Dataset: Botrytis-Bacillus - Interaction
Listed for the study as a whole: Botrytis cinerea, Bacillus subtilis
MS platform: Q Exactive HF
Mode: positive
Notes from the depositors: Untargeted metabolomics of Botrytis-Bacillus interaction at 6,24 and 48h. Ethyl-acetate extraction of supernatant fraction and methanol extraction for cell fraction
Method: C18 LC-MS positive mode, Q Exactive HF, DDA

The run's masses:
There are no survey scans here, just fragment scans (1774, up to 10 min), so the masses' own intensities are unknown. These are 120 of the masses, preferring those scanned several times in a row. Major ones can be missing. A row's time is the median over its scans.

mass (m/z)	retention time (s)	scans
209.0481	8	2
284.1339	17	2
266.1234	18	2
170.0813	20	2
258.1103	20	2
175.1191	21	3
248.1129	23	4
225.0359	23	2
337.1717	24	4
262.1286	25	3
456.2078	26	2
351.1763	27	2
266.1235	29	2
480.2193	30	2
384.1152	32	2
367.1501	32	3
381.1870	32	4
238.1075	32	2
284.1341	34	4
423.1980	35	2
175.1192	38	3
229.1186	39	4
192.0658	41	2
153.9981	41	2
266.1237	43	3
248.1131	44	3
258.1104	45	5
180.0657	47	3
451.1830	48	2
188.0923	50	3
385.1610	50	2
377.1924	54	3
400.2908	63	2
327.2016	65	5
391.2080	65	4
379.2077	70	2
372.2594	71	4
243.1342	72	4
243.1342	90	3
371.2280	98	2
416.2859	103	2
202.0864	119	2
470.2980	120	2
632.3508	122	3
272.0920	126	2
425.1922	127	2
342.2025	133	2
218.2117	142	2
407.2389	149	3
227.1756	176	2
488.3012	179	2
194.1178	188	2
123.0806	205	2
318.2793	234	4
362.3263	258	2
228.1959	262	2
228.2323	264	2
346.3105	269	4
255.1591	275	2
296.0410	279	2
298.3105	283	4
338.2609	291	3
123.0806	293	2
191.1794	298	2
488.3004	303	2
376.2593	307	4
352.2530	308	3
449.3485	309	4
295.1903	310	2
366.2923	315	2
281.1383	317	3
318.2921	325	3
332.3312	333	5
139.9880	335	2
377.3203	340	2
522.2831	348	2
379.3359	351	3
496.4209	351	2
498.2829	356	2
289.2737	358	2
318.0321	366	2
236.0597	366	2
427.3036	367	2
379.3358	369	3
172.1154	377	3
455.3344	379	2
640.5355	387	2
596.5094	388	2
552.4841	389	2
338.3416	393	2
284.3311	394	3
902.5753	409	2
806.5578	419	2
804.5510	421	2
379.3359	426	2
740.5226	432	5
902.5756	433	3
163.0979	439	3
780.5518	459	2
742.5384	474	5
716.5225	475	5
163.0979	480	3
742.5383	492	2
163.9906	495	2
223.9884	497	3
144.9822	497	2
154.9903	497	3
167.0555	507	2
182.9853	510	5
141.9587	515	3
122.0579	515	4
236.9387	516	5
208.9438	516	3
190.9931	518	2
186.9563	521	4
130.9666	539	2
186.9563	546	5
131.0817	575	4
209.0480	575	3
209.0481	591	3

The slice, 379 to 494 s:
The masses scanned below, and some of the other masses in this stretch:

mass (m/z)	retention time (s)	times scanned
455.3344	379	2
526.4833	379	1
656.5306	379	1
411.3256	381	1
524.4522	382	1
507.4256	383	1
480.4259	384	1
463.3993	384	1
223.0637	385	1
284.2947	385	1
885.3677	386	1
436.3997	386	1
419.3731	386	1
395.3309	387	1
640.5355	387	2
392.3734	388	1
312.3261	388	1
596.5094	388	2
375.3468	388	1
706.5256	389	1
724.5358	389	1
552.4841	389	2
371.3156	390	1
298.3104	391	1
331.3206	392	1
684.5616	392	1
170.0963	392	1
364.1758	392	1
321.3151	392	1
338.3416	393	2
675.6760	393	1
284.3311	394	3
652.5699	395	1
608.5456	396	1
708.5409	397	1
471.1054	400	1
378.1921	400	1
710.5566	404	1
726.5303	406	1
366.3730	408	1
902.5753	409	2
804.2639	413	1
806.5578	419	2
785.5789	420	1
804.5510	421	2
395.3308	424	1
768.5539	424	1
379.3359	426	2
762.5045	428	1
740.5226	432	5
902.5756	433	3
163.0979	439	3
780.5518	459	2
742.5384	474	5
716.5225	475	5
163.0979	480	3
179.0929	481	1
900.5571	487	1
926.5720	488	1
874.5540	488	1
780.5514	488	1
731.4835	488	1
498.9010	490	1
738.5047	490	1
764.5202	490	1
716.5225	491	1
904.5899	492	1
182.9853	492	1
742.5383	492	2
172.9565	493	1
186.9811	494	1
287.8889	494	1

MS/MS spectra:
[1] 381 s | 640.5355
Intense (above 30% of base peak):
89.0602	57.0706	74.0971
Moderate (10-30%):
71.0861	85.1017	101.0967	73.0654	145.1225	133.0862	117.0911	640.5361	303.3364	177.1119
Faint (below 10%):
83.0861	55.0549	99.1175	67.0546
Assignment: Ion formula C34H74NO9+; adduct and structure open.
Peak formulas, by exact mass: m/z 55.0549 C4H7+ | m/z 57.0706 C4H9+ | m/z 67.0546 C5H7+ | m/z 71.0861 C5H11+ | m/z 73.0654 C4H9O+ | m/z 83.0861 C6H11+ | m/z 85.1017 C6H13+ | m/z 99.1175 C7H15+ | m/z 101.0967 C6H13O+ | m/z 117.0911 C6H13O2+ | m/z 145.1225 C8H17O2+ | m/z 640.5361 C34H74NO9+ (precursor)

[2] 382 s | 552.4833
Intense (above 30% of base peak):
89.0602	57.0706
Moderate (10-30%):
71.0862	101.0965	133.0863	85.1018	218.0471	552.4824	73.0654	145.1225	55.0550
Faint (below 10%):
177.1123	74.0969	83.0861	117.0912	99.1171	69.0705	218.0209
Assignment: Ion C30H66NO7+, likely [M+NH4]+ of C30H62O7; structure open. Class: Organooxygen compounds.
Peak formulas, by exact mass: m/z 55.0550 C4H7+ | m/z 57.0706 C4H9+ | m/z 71.0862 C5H11+ | m/z 73.0654 C4H9O+ | m/z 83.0861 C6H11+ | m/z 85.1018 C6H13+ | m/z 99.1171 C7H15+ | m/z 101.0965 C6H13O+ | m/z 117.0912 C6H13O2+ | m/z 145.1225 C8H17O2+ | m/z 552.4824 C30H66NO7+ (precursor)
Chance of each structure for C30H62O7 [M+NH4]+: CCCCCCCCCCCCCCCCCCOCCOCCOCCOCCOCCOCCO: 0.15 | CCCCCCCCCCCCCCOCCOCCOCCOCCOCCOCCOCCCC (in silico): 0.15 | something else: 0.70

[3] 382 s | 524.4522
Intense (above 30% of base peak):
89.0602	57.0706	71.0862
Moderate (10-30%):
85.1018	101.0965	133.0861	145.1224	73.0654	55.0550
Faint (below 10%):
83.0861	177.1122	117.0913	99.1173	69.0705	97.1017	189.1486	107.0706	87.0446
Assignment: Likely CCCCCCCCCCCCOCCOCCOCCOCCOCCOCCOCCCC or a close isomer (C28H58O7, [M+NH4]+).
Peak formulas, by exact mass: m/z 55.0550 C4H7+ | m/z 57.0706 C4H9+ | m/z 71.0862 C5H11+ | m/z 73.0654 C4H9O+ | m/z 83.0861 C6H11+ | m/z 85.1018 C6H13+ | m/z 101.0965 C6H13O+ | m/z 117.0913 C6H13O2+ | m/z 145.1224 C8H17O2+

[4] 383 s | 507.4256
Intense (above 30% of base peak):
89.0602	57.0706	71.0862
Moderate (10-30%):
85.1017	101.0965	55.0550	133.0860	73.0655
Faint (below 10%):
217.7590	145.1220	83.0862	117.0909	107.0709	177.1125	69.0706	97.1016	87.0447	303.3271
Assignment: Comes out with scan 3, and the two masses fit one molecule, C28H58O7, as [M+NH4]+ there and [M+H]+ here. Tentatively CCCCCCCCCCCCOCCOCCOCCOCCOCCOCCOCCCC or a related isomer (C28H58O7, [M+H]+).
Peak formulas, by exact mass: m/z 55.0550 C4H7+ | m/z 57.0706 C4H9+ | m/z 71.0862 C5H11+ | m/z 73.0655 C4H9O+ | m/z 83.0862 C6H11+ | m/z 85.1017 C6H13+ | m/z 101.0965 C6H13O+ | m/z 117.0909 C6H13O2+ | m/z 145.1220 C8H17O2+

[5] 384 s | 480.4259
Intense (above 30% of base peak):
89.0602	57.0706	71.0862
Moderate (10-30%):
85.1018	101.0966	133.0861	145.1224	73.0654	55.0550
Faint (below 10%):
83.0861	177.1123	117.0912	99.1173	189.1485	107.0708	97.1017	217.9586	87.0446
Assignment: Tentatively CCCCCCCCCCCCOCCOCCOCCOCCOCCOCCCC or a related isomer (C26H54O6, [M+NH4]+).
Peak formulas, by exact mass: m/z 55.0550 C4H7+ | m/z 57.0706 C4H9+ | m/z 71.0862 C5H11+ | m/z 73.0654 C4H9O+ | m/z 83.0861 C6H11+ | m/z 85.1018 C6H13+ | m/z 99.1173 C7H15+ | m/z 101.0966 C6H13O+ | m/z 117.0912 C6H13O2+ | m/z 145.1224 C8H17O2+

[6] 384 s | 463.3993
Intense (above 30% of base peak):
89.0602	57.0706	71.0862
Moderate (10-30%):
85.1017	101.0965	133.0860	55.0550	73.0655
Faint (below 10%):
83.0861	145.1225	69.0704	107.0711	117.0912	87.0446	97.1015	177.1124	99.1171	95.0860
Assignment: Comes out with scan 5, and together they fit one molecule, C26H54O6, as [M+NH4]+ there and [M+H]+ here. Tentatively CCCCCCCCCCCCOCCOCCOCCOCCOCCOCCCC or a related isomer (C26H54O6, [M+H]+). Class: Organooxygen compounds.
Peak formulas, by exact mass: m/z 55.0550 C4H7+ | m/z 57.0706 C4H9+ | m/z 69.0704 C5H9+ | m/z 71.0862 C5H11+ | m/z 73.0655 C4H9O+ | m/z 83.0861 C6H11+ | m/z 85.1017 C6H13+ | m/z 101.0965 C6H13O+ | m/z 145.1225 C8H17O2+

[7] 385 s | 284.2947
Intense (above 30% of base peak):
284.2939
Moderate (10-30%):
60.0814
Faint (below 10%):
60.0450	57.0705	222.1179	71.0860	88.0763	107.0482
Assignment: Formula candidates: C18H38NO+ 0.89. The first would be C18H37NO as [M+H]+. Assuming C18H38NO+: assigned product ions: 88.0763 C4H10NO+, 71.0860 C5H11+, 60.0814 C3H10N+, 60.0450 C2H6NO+, 57.0705 C4H9+. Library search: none.

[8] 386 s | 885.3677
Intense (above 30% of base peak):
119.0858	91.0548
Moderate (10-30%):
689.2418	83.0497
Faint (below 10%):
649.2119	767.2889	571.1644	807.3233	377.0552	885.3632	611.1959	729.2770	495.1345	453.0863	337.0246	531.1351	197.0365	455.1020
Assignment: Low-mass fragments fit 119.0858 C9H11+, 91.0548 C7H7+, 83.0497 C5H7O+. Often a marker: 91.0548 (benzyl or tropylium); isomers are possible. No confident formula. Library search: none.

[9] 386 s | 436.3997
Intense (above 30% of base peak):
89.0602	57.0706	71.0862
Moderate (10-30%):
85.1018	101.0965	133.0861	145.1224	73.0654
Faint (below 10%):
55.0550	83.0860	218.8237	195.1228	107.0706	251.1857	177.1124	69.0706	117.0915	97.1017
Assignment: Tentatively 1-[2-[2-[2-(2-butoxyethoxy)ethoxy]ethoxy]ethoxy]dodecane, CCCCCCCCCCCCOCCOCCOCCOCCOCCCC or a related isomer (C24H50O5, [M+NH4]+).
Peak formulas, by exact mass: m/z 55.0550 C4H7+ | m/z 57.0706 C4H9+ | m/z 71.0862 C5H11+ | m/z 73.0654 C4H9O+ | m/z 83.0860 C6H11+ | m/z 85.1018 C6H13+ | m/z 101.0965 C6H13O+ | m/z 107.0706 C4H11O3+ | m/z 145.1224 C8H17O2+ | m/z 195.1228 C8H19O5+

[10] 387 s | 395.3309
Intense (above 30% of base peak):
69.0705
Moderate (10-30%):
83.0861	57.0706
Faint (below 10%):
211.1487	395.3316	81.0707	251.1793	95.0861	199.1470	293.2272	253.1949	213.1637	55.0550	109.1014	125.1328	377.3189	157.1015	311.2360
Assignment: Ion C28H43O+, likely [M+H]+ of C28H42O; structure open.
Peak formulas, by exact mass: m/z 55.0550 C4H7+ | m/z 57.0706 C4H9+ | m/z 69.0705 C5H9+ | m/z 81.0707 C6H9+ | m/z 83.0861 C6H11+ | m/z 95.0861 C7H11+ | m/z 109.1014 C8H13+ | m/z 125.1328 C9H17+ | m/z 157.1015 C12H13+ | m/z 211.1487 C16H19+ | m/z 213.1637 C16H21+ | m/z 251.1793 C19H23+ | m/z 253.1949 C19H25+ | m/z 293.2272 C22H29+ | m/z 395.3316 C28H43O+ (precursor)
Chance of each structure: CC(C)C(C)C=CC(C)C1CC=C2C3=C(CCC21C)C1(C)CCC(O)CC1=CC3 as [M+H]+: 0.30 | Cerevisterol, CC(C)C(C)C=CC(C)C1CCC2C3=CC(O)C4(O)CC(O)CCC4(C)C3CCC21C as [M+H-2H2O]+: 0.14 | something else: 0.56

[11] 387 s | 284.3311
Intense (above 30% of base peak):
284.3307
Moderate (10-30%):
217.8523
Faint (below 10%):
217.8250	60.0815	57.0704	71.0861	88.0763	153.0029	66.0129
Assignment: Ion formula C19H42N+; adduct and structure open.

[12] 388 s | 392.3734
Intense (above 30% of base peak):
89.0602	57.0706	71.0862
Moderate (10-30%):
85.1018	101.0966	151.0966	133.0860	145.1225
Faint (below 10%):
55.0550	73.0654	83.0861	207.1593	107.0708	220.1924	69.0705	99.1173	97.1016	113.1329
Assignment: Tentatively 1-[2-[2-(2-butoxyethoxy)ethoxy]ethoxy]dodecane, CCCCCCCCCCCCOCCOCCOCCOCCCC or a related isomer (C22H46O4, [M+NH4]+). Class: Organooxygen compounds.
Peak formulas, by exact mass: m/z 55.0550 C4H7+ | m/z 57.0706 C4H9+ | m/z 71.0862 C5H11+ | m/z 73.0654 C4H9O+ | m/z 83.0861 C6H11+ | m/z 85.1018 C6H13+ | m/z 101.0966 C6H13O+ | m/z 107.0708 C4H11O3+ | m/z 145.1225 C8H17O2+ | m/z 151.0966 C6H15O4+ | m/z 207.1593 C10H23O4+ | m/z 220.1924 C11H26NO3+

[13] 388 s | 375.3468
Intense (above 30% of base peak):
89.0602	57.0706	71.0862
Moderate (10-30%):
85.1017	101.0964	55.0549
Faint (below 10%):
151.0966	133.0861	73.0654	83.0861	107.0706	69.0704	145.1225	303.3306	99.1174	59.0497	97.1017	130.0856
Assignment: Elutes with scan 12, and together they fit one molecule, C22H46O4, as [M+NH4]+ there and [M+H]+ here. Tentatively 1-[2-[2-(2-butoxyethoxy)ethoxy]ethoxy]dodecane, CCCCCCCCCCCCOCCOCCOCCOCCCC or a related isomer (C22H46O4, [M+H]+). Class: Organooxygen compounds.
Peak formulas, by exact mass: m/z 55.0549 C4H7+ | m/z 57.0706 C4H9+ | m/z 71.0862 C5H11+ | m/z 73.0654 C4H9O+ | m/z 83.0861 C6H11+ | m/z 85.1017 C6H13+ | m/z 101.0964 C6H13O+ | m/z 107.0706 C4H11O3+ | m/z 151.0966 C6H15O4+

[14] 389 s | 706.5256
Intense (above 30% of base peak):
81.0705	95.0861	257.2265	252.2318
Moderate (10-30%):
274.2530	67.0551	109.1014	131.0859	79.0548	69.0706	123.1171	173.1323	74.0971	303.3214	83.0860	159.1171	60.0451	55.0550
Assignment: Best ion formula, uncertain: C41H72NO8+. Another ion of the same compound would help confirm this.
Peak formulas, by exact mass: m/z 55.0550 C4H7+ | m/z 60.0451 C2H6NO+ | m/z 67.0551 C5H7+ | m/z 69.0706 C5H9+ | m/z 74.0971 C4H12N+ | m/z 79.0548 C6H7+ | m/z 81.0705 C6H9+ | m/z 83.0860 C6H11+ | m/z 95.0861 C7H11+ | m/z 109.1014 C8H13+ | m/z 123.1171 C9H15+ | m/z 131.0859 C10H11+ | m/z 159.1171 C12H15+ | m/z 173.1323 C13H17+ | m/z 257.2265 C19H29+ | m/z 274.2530 C19H32N+

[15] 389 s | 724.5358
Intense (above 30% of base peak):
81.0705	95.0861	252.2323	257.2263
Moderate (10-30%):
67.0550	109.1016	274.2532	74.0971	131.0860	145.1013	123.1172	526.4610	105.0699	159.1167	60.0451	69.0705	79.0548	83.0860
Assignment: Probably HexCer 35:4;O3, C41H73NO9, as [M+H]+.
Peak formulas, by exact mass: m/z 60.0451 C2H6NO+ | m/z 67.0550 C5H7+ | m/z 69.0705 C5H9+ | m/z 74.0971 C4H12N+ | m/z 79.0548 C6H7+ | m/z 81.0705 C6H9+ | m/z 83.0860 C6H11+ | m/z 95.0861 C7H11+ | m/z 105.0699 C8H9+ | m/z 109.1016 C8H13+ | m/z 123.1172 C9H15+ | m/z 131.0860 C10H11+ | m/z 145.1013 C11H13+ | m/z 159.1167 C12H15+ | m/z 252.2323 C16H30NO+ | m/z 257.2263 C19H29+ | m/z 274.2532 C19H32N+

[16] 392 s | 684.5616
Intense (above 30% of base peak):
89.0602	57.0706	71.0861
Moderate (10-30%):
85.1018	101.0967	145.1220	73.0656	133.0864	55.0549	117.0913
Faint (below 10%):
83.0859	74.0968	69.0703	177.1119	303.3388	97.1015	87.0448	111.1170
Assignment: Tentatively CCCCCCCCCCCCCCCCCCOCCOCCOCCOCCOCCOCCOCCOCCOCCO or a related isomer (C36H74O10, [M+NH4]+).
Peak formulas, by exact mass: m/z 55.0549 C4H7+ | m/z 57.0706 C4H9+ | m/z 69.0703 C5H9+ | m/z 71.0861 C5H11+ | m/z 73.0656 C4H9O+ | m/z 83.0859 C6H11+ | m/z 85.1018 C6H13+ | m/z 87.0448 C4H7O2+ | m/z 97.1015 C7H13+ | m/z 101.0967 C6H13O+ | m/z 117.0913 C6H13O2+ | m/z 145.1220 C8H17O2+

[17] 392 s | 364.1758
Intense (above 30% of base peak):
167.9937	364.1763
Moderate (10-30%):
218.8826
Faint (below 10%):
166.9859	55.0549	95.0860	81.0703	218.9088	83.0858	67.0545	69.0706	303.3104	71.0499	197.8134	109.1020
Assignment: Formula candidates: C19H26NO6+ 0.82. Assuming C19H26NO6+: fragments: 95.0860 C7H11+, 83.0858 C6H11+, 81.0703 C6H9+, 67.0545 C5H7+, 55.0549 C4H7+. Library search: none.

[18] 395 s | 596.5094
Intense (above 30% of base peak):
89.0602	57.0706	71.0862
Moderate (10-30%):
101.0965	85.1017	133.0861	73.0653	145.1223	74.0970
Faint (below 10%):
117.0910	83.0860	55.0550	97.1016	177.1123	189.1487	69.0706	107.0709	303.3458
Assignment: Ion C32H70NO8+, likely [M+NH4]+ of C32H66O8; structure open.
Peak formulas, by exact mass: m/z 55.0550 C4H7+ | m/z 57.0706 C4H9+ | m/z 69.0706 C5H9+ | m/z 71.0862 C5H11+ | m/z 73.0653 C4H9O+ | m/z 83.0860 C6H11+ | m/z 85.1017 C6H13+ | m/z 97.1016 C7H13+ | m/z 101.0965 C6H13O+ | m/z 107.0709 C4H11O3+ | m/z 117.0910 C6H13O2+ | m/z 145.1223 C8H17O2+ | m/z 189.1487 C10H21O3+
Chance of each structure for C32H66O8 [M+NH4]+: CCCCCCCCCCCCCCCCCCOCCOCCOCCOCCOCCOCCOCCO: 0.49 | something else: 0.51

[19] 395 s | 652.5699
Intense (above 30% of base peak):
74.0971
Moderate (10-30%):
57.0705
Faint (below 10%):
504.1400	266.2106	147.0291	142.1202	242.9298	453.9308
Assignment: Best ion formula, uncertain: C40H78NO3S+.
Peak formulas, by exact mass: m/z 57.0705 C4H9+

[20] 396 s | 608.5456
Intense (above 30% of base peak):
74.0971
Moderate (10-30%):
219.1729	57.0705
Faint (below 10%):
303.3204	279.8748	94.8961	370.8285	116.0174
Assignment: Low-mass fragments fit 74.0971 C4H12N+, 57.0705 C4H9+. No confident formula. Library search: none.

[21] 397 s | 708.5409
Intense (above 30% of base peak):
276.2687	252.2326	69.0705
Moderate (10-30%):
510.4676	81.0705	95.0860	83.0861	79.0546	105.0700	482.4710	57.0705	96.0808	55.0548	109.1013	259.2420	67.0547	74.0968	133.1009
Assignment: Ion C41H74NO8+, likely [M+H]+ of C41H73NO8; structure open.
Peak formulas, by exact mass: m/z 55.0548 C4H7+ | m/z 57.0705 C4H9+ | m/z 67.0547 C5H7+ | m/z 69.0705 C5H9+ | m/z 74.0968 C4H12N+ | m/z 79.0546 C6H7+ | m/z 81.0705 C6H9+ | m/z 83.0861 C6H11+ | m/z 95.0860 C7H11+ | m/z 96.0808 C6H10N+ | m/z 105.0700 C8H9+ | m/z 109.1013 C8H13+ | m/z 133.1009 C10H13+ | m/z 252.2326 C16H30NO+ | m/z 259.2420 C19H31+ | m/z 276.2687 C19H34N+ | m/z 510.4676 C35H60NO+

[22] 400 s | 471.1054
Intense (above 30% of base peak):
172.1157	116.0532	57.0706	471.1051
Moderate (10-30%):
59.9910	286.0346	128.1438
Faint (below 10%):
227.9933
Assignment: Probably not a sample metabolite as such: aluminium adduct ion, AlC17H25O12Na+.

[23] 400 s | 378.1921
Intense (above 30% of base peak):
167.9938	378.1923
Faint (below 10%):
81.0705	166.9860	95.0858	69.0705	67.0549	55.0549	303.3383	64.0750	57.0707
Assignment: Low-mass fragments fit 95.0858 C7H11+, 81.0705 C6H9+. Formula candidates: C21H32NOS2+ 0.09. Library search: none.

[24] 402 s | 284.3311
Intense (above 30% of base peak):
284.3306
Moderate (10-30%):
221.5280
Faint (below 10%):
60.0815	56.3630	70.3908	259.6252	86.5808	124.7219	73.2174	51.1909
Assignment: Ion formula C19H42N+; adduct and structure open. A better scan would help confirm this.

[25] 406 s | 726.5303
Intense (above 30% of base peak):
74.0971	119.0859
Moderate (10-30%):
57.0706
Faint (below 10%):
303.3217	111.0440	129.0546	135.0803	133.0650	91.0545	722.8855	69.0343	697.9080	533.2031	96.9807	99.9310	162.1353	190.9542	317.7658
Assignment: Formula candidates: C44H72NO7+ 0.66. The first would be C44H71NO7 as [M+H]+. Assuming C44H72NO7+: peaks explained: 119.0859 C9H11+, 74.0971 C4H12N+, 57.0706 C4H9+. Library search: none.

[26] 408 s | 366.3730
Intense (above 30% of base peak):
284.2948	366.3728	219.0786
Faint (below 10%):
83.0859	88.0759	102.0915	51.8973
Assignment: Tentatively N-cyclohexyloctadecanamide, CCCCCCCCCCCCCCCCCC(=O)NC1CCCCC1 or a related isomer (C24H47NO, [M+H]+).
Peak formulas, by exact mass: m/z 83.0859 C6H11+ | m/z 88.0759 C4H10NO+ | m/z 102.0915 C5H12NO+ | m/z 284.2948 C18H38NO+ (C6H10 lost) | m/z 366.3728 C24H48NO+ (precursor)

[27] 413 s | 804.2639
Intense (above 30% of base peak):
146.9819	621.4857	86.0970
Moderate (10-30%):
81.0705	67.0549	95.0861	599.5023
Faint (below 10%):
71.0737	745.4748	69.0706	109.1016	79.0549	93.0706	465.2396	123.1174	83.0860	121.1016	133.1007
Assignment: Low-mass fragments fit 109.1016 C8H13+, 95.0861 C7H11+, 86.0970 C5H12N+, 81.0705 C6H9+, 67.0549 C5H7+. Often a marker: 86.0970 (leucine or isoleucine immonium); isomers are possible. No confident formula. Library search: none.

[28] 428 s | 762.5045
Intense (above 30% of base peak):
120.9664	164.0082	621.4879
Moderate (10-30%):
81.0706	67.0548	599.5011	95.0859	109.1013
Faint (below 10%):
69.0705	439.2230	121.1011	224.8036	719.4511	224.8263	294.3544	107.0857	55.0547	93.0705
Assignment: Ion formula C41H74NNaO8P+; adduct and structure open.
Peak formulas, by exact mass: m/z 55.0547 C4H7+ | m/z 67.0548 C5H7+ | m/z 69.0705 C5H9+ | m/z 81.0706 C6H9+ | m/z 93.0705 C7H9+ | m/z 95.0859 C7H11+ | m/z 107.0857 C8H11+ | m/z 109.1013 C8H13+ | m/z 121.1011 C9H13+ | m/z 164.0082 C2H8NNaO4P+ | m/z 439.2230 C21H37NaO6P+ | m/z 599.5011 C37H68NaO4+

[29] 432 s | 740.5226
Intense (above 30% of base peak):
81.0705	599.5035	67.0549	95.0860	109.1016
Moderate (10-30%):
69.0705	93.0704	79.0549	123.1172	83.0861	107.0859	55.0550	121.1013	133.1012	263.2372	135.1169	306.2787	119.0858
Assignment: Level 3: PE 36:4 | C41H74NO8P | [M+H]+. Only the total of carbons and double bonds is known.
Peak formulas, by exact mass: m/z 55.0550 C4H7+ | m/z 67.0549 C5H7+ | m/z 69.0705 C5H9+ | m/z 79.0549 C6H7+ | m/z 81.0705 C6H9+ | m/z 83.0861 C6H11+ | m/z 93.0704 C7H9+ | m/z 95.0860 C7H11+ | m/z 107.0859 C8H11+ | m/z 109.1016 C8H13+ | m/z 119.0858 C9H11+ | m/z 121.1013 C9H13+ | m/z 123.1172 C9H15+ | m/z 133.1012 C10H13+ | m/z 135.1169 C10H15+ | m/z 263.2372 C18H31O+ | m/z 599.5035 C39H67O4+

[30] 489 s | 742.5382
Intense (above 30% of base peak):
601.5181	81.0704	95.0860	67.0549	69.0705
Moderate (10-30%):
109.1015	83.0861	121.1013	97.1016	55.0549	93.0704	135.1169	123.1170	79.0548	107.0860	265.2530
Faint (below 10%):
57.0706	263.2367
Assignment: [M+H]+ of PE 36:3, C41H76NO8P (rule-based lipid annotation). Only the total of carbons and double bonds is known.
Peak formulas, by exact mass: m/z 55.0549 C4H7+ | m/z 57.0706 C4H9+ | m/z 67.0549 C5H7+ | m/z 69.0705 C5H9+ | m/z 79.0548 C6H7+ | m/z 81.0704 C6H9+ | m/z 83.0861 C6H11+ | m/z 93.0704 C7H9+ | m/z 95.0860 C7H11+ | m/z 97.1016 C7H13+ | m/z 107.0860 C8H11+ | m/z 109.1015 C8H13+ | m/z 121.1013 C9H13+ | m/z 123.1170 C9H15+ | m/z 135.1169 C10H15+ | m/z 265.2530 C18H33O+

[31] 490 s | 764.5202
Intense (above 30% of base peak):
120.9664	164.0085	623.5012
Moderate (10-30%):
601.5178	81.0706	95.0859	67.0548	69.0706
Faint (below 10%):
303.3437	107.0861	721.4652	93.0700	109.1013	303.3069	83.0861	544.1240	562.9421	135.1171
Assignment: Comes out with scan 30, and together they fit one molecule, C41H76NO8P, as [M+H]+ there and [M+Na]+ here. So this ion is probably C41H76NNaO8P+.
Peak formulas, by exact mass: m/z 67.0548 C5H7+ | m/z 69.0706 C5H9+ | m/z 81.0706 C6H9+ | m/z 83.0861 C6H11+ | m/z 93.0700 C7H9+ | m/z 95.0859 C7H11+ | m/z 107.0861 C8H11+ | m/z 109.1013 C8H13+ | m/z 135.1171 C10H15+ | m/z 164.0085 C2H8NNaO4P+ | m/z 601.5178 C37H70NaO4+ | m/z 623.5012 C39H68NaO4+

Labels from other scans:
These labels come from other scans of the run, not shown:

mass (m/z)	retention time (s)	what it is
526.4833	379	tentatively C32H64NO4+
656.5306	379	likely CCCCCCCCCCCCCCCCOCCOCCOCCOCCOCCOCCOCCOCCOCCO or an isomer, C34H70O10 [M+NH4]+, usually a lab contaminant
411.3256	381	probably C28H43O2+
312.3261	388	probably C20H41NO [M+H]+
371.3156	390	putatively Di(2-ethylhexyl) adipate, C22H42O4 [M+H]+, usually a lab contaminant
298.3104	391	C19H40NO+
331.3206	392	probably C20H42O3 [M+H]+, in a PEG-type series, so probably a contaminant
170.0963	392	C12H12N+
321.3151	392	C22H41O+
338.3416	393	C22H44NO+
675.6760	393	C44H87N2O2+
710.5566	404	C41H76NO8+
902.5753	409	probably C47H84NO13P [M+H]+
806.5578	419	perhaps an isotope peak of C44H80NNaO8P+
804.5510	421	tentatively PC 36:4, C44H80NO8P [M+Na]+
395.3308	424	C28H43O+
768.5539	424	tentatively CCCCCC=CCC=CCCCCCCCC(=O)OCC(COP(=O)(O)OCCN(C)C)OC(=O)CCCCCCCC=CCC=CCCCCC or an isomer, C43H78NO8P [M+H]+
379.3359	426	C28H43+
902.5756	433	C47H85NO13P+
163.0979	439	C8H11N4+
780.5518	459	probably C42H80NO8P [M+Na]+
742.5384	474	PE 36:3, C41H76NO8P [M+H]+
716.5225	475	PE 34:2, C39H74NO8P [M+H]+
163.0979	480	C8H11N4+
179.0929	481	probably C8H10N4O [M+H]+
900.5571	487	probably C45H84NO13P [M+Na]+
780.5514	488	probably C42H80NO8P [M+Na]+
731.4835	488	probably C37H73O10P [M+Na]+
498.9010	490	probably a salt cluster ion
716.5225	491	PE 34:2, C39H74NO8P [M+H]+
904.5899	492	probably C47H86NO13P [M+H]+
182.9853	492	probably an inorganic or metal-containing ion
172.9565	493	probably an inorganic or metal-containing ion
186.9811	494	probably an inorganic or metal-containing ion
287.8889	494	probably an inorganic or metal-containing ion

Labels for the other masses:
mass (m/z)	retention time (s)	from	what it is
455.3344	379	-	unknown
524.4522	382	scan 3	likely CCCCCCCCCCCCOCCOCCOCCOCCOCCOCCOCCCC or an isomer, C28H58O7 [M+NH4]+, usually a lab contaminant
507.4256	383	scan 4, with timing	probably [M+H]+ of the molecule that gives 524.4522 (likely CCCCCCCCCCCCOCCOCCOCCOCCOCCOCCOCCCC or an isomer), usually a lab contaminant
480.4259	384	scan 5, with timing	probably [M+NH4]+ of the molecule that gives 463.3993 (tentatively CCCCCCCCCCCCOCCOCCOCCOCCOCCOCCCC or an isomer), usually a lab contaminant
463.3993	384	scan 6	tentatively CCCCCCCCCCCCOCCOCCOCCOCCOCCOCCCC or an isomer, C26H54O6 [M+H]+, usually a lab contaminant
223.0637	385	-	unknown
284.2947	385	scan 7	unknown
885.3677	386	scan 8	unknown
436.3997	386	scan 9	tentatively 1-[2-[2-[2-(2-butoxyethoxy)ethoxy]ethoxy]ethoxy]dodecane or an isomer, C24H50O5 [M+NH4]+, usually a lab contaminant
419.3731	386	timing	probably [M+H]+ of the molecule that gives 436.3997 (C24H50O5), usually a lab contaminant
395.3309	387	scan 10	probably C28H42O [M+H]+
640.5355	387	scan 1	C34H74NO9+, in a PEG-type series, so probably a contaminant
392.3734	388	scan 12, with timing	probably [M+NH4]+ of the molecule that gives 375.3468 (C22H46O4), usually a lab contaminant
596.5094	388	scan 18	probably C32H66O8 [M+NH4]+, in a PEG-type series, so probably a contaminant
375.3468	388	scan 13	tentatively 1-[2-[2-(2-butoxyethoxy)ethoxy]ethoxy]dodecane or an isomer, C22H46O4 [M+H]+, usually a lab contaminant
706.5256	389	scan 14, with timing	probably [M+H-H2O]+ of the molecule that gives 724.5358 (likely HexCer 35:4;O3)
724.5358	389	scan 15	likely HexCer 35:4;O3, C41H73NO9 [M+H]+
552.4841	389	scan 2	probably C30H62O7 [M+NH4]+, in a PEG-type series, so probably a contaminant
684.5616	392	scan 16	tentatively CCCCCCCCCCCCCCCCCCOCCOCCOCCOCCOCCOCCOCCOCCOCCO or an isomer, C36H74O10 [M+NH4]+, usually a lab contaminant
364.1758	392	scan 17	unknown
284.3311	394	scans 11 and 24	probably C19H42N+
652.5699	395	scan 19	tentatively C40H78NO3S+
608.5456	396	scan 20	unknown
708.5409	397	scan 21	probably C41H73NO8 [M+H]+
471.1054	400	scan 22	probably an aluminium adduct ion
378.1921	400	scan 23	unknown
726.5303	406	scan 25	unknown
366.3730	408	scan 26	tentatively N-cyclohexyloctadecanamide or an isomer, C24H47NO [M+H]+, usually a lab contaminant
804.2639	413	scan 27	unknown
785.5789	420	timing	probably [M+NH4]+ of the molecule that gives 768.5539 (C43H78NO8P)
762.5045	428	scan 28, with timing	probably [M+Na]+ of the molecule that gives 740.5226 (PE 36:4)
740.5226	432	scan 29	PE 36:4, C41H74NO8P [M+H]+
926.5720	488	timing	probably [M+Na]+ of the molecule that gives 904.5899 (C47H86NO13P)
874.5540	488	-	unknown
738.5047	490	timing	probably [M+Na]+ of the molecule that gives 716.5225 (PE 34:2)
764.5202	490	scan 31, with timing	probably [M+Na]+ of the molecule that gives 742.5383 (PE 36:3)
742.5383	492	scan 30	PE 36:3, C41H76NO8P [M+H]+

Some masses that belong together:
- At 382 s, 2 masses probably come from one molecule, likely CCCCCCCCCCCCOCCOCCOCCOCCOCCOCCOCCCC or an isomer (C28H58O7), usually a lab contaminant: 524.4522 [M+NH4]+ and 507.4256 [M+H]+.
- At 384 s, 2 masses probably come from one molecule, tentatively CCCCCCCCCCCCOCCOCCOCCOCCOCCOCCCC or an isomer (C26H54O6), usually a lab contaminant: 463.3993 [M+H]+ and 480.4259 [M+NH4]+.
- At 386 s, 2 masses probably come from one molecule, tentatively 1-[2-[2-[2-(2-butoxyethoxy)ethoxy]ethoxy]ethoxy]dodecane or an isomer (C24H50O5), usually a lab contaminant: 436.3997 [M+NH4]+ and 419.3731 [M+H]+.
- At 388 s, 2 masses probably come from one molecule, tentatively 1-[2-[2-(2-butoxyethoxy)ethoxy]ethoxy]dodecane or an isomer (C22H46O4), usually a lab contaminant: 375.3468 [M+H]+ and 392.3734 [M+NH4]+.
- At 389 s, 2 masses probably come from one molecule, likely HexCer 35:4;O3 (C41H73NO9): 724.5358 [M+H]+ and 706.5256 [M+H-H2O]+.
- At 424 s, 2 masses probably come from one molecule, tentatively CCCCCC=CCC=CCCCCCCCC(=O)OCC(COP(=O)(O)OCCN(C)C)OC(=O)CCCCCCCC=CCC=CCCCCC or an isomer (C43H78NO8P): 768.5539 [M+H]+ and 785.5789 [M+NH4]+.
- At 432 s, 2 masses probably come from one molecule, PE 36:4 (C41H74NO8P): 740.5226 [M+H]+ and 762.5045 [M+Na]+.
- At 491 s, 2 masses probably come from one molecule, PE 34:2 (C39H74NO8P): 716.5225 [M+H]+ and 738.5047 [M+Na]+.
- At 492 s, 2 masses probably come from one molecule, C47H86NO13P: 904.5899 [M+H]+ and 926.5720 [M+Na]+.
- At 492 s, 2 masses probably come from one molecule, PE 36:3 (C41H76NO8P): 742.5383 [M+H]+ and 764.5202 [M+Na]+.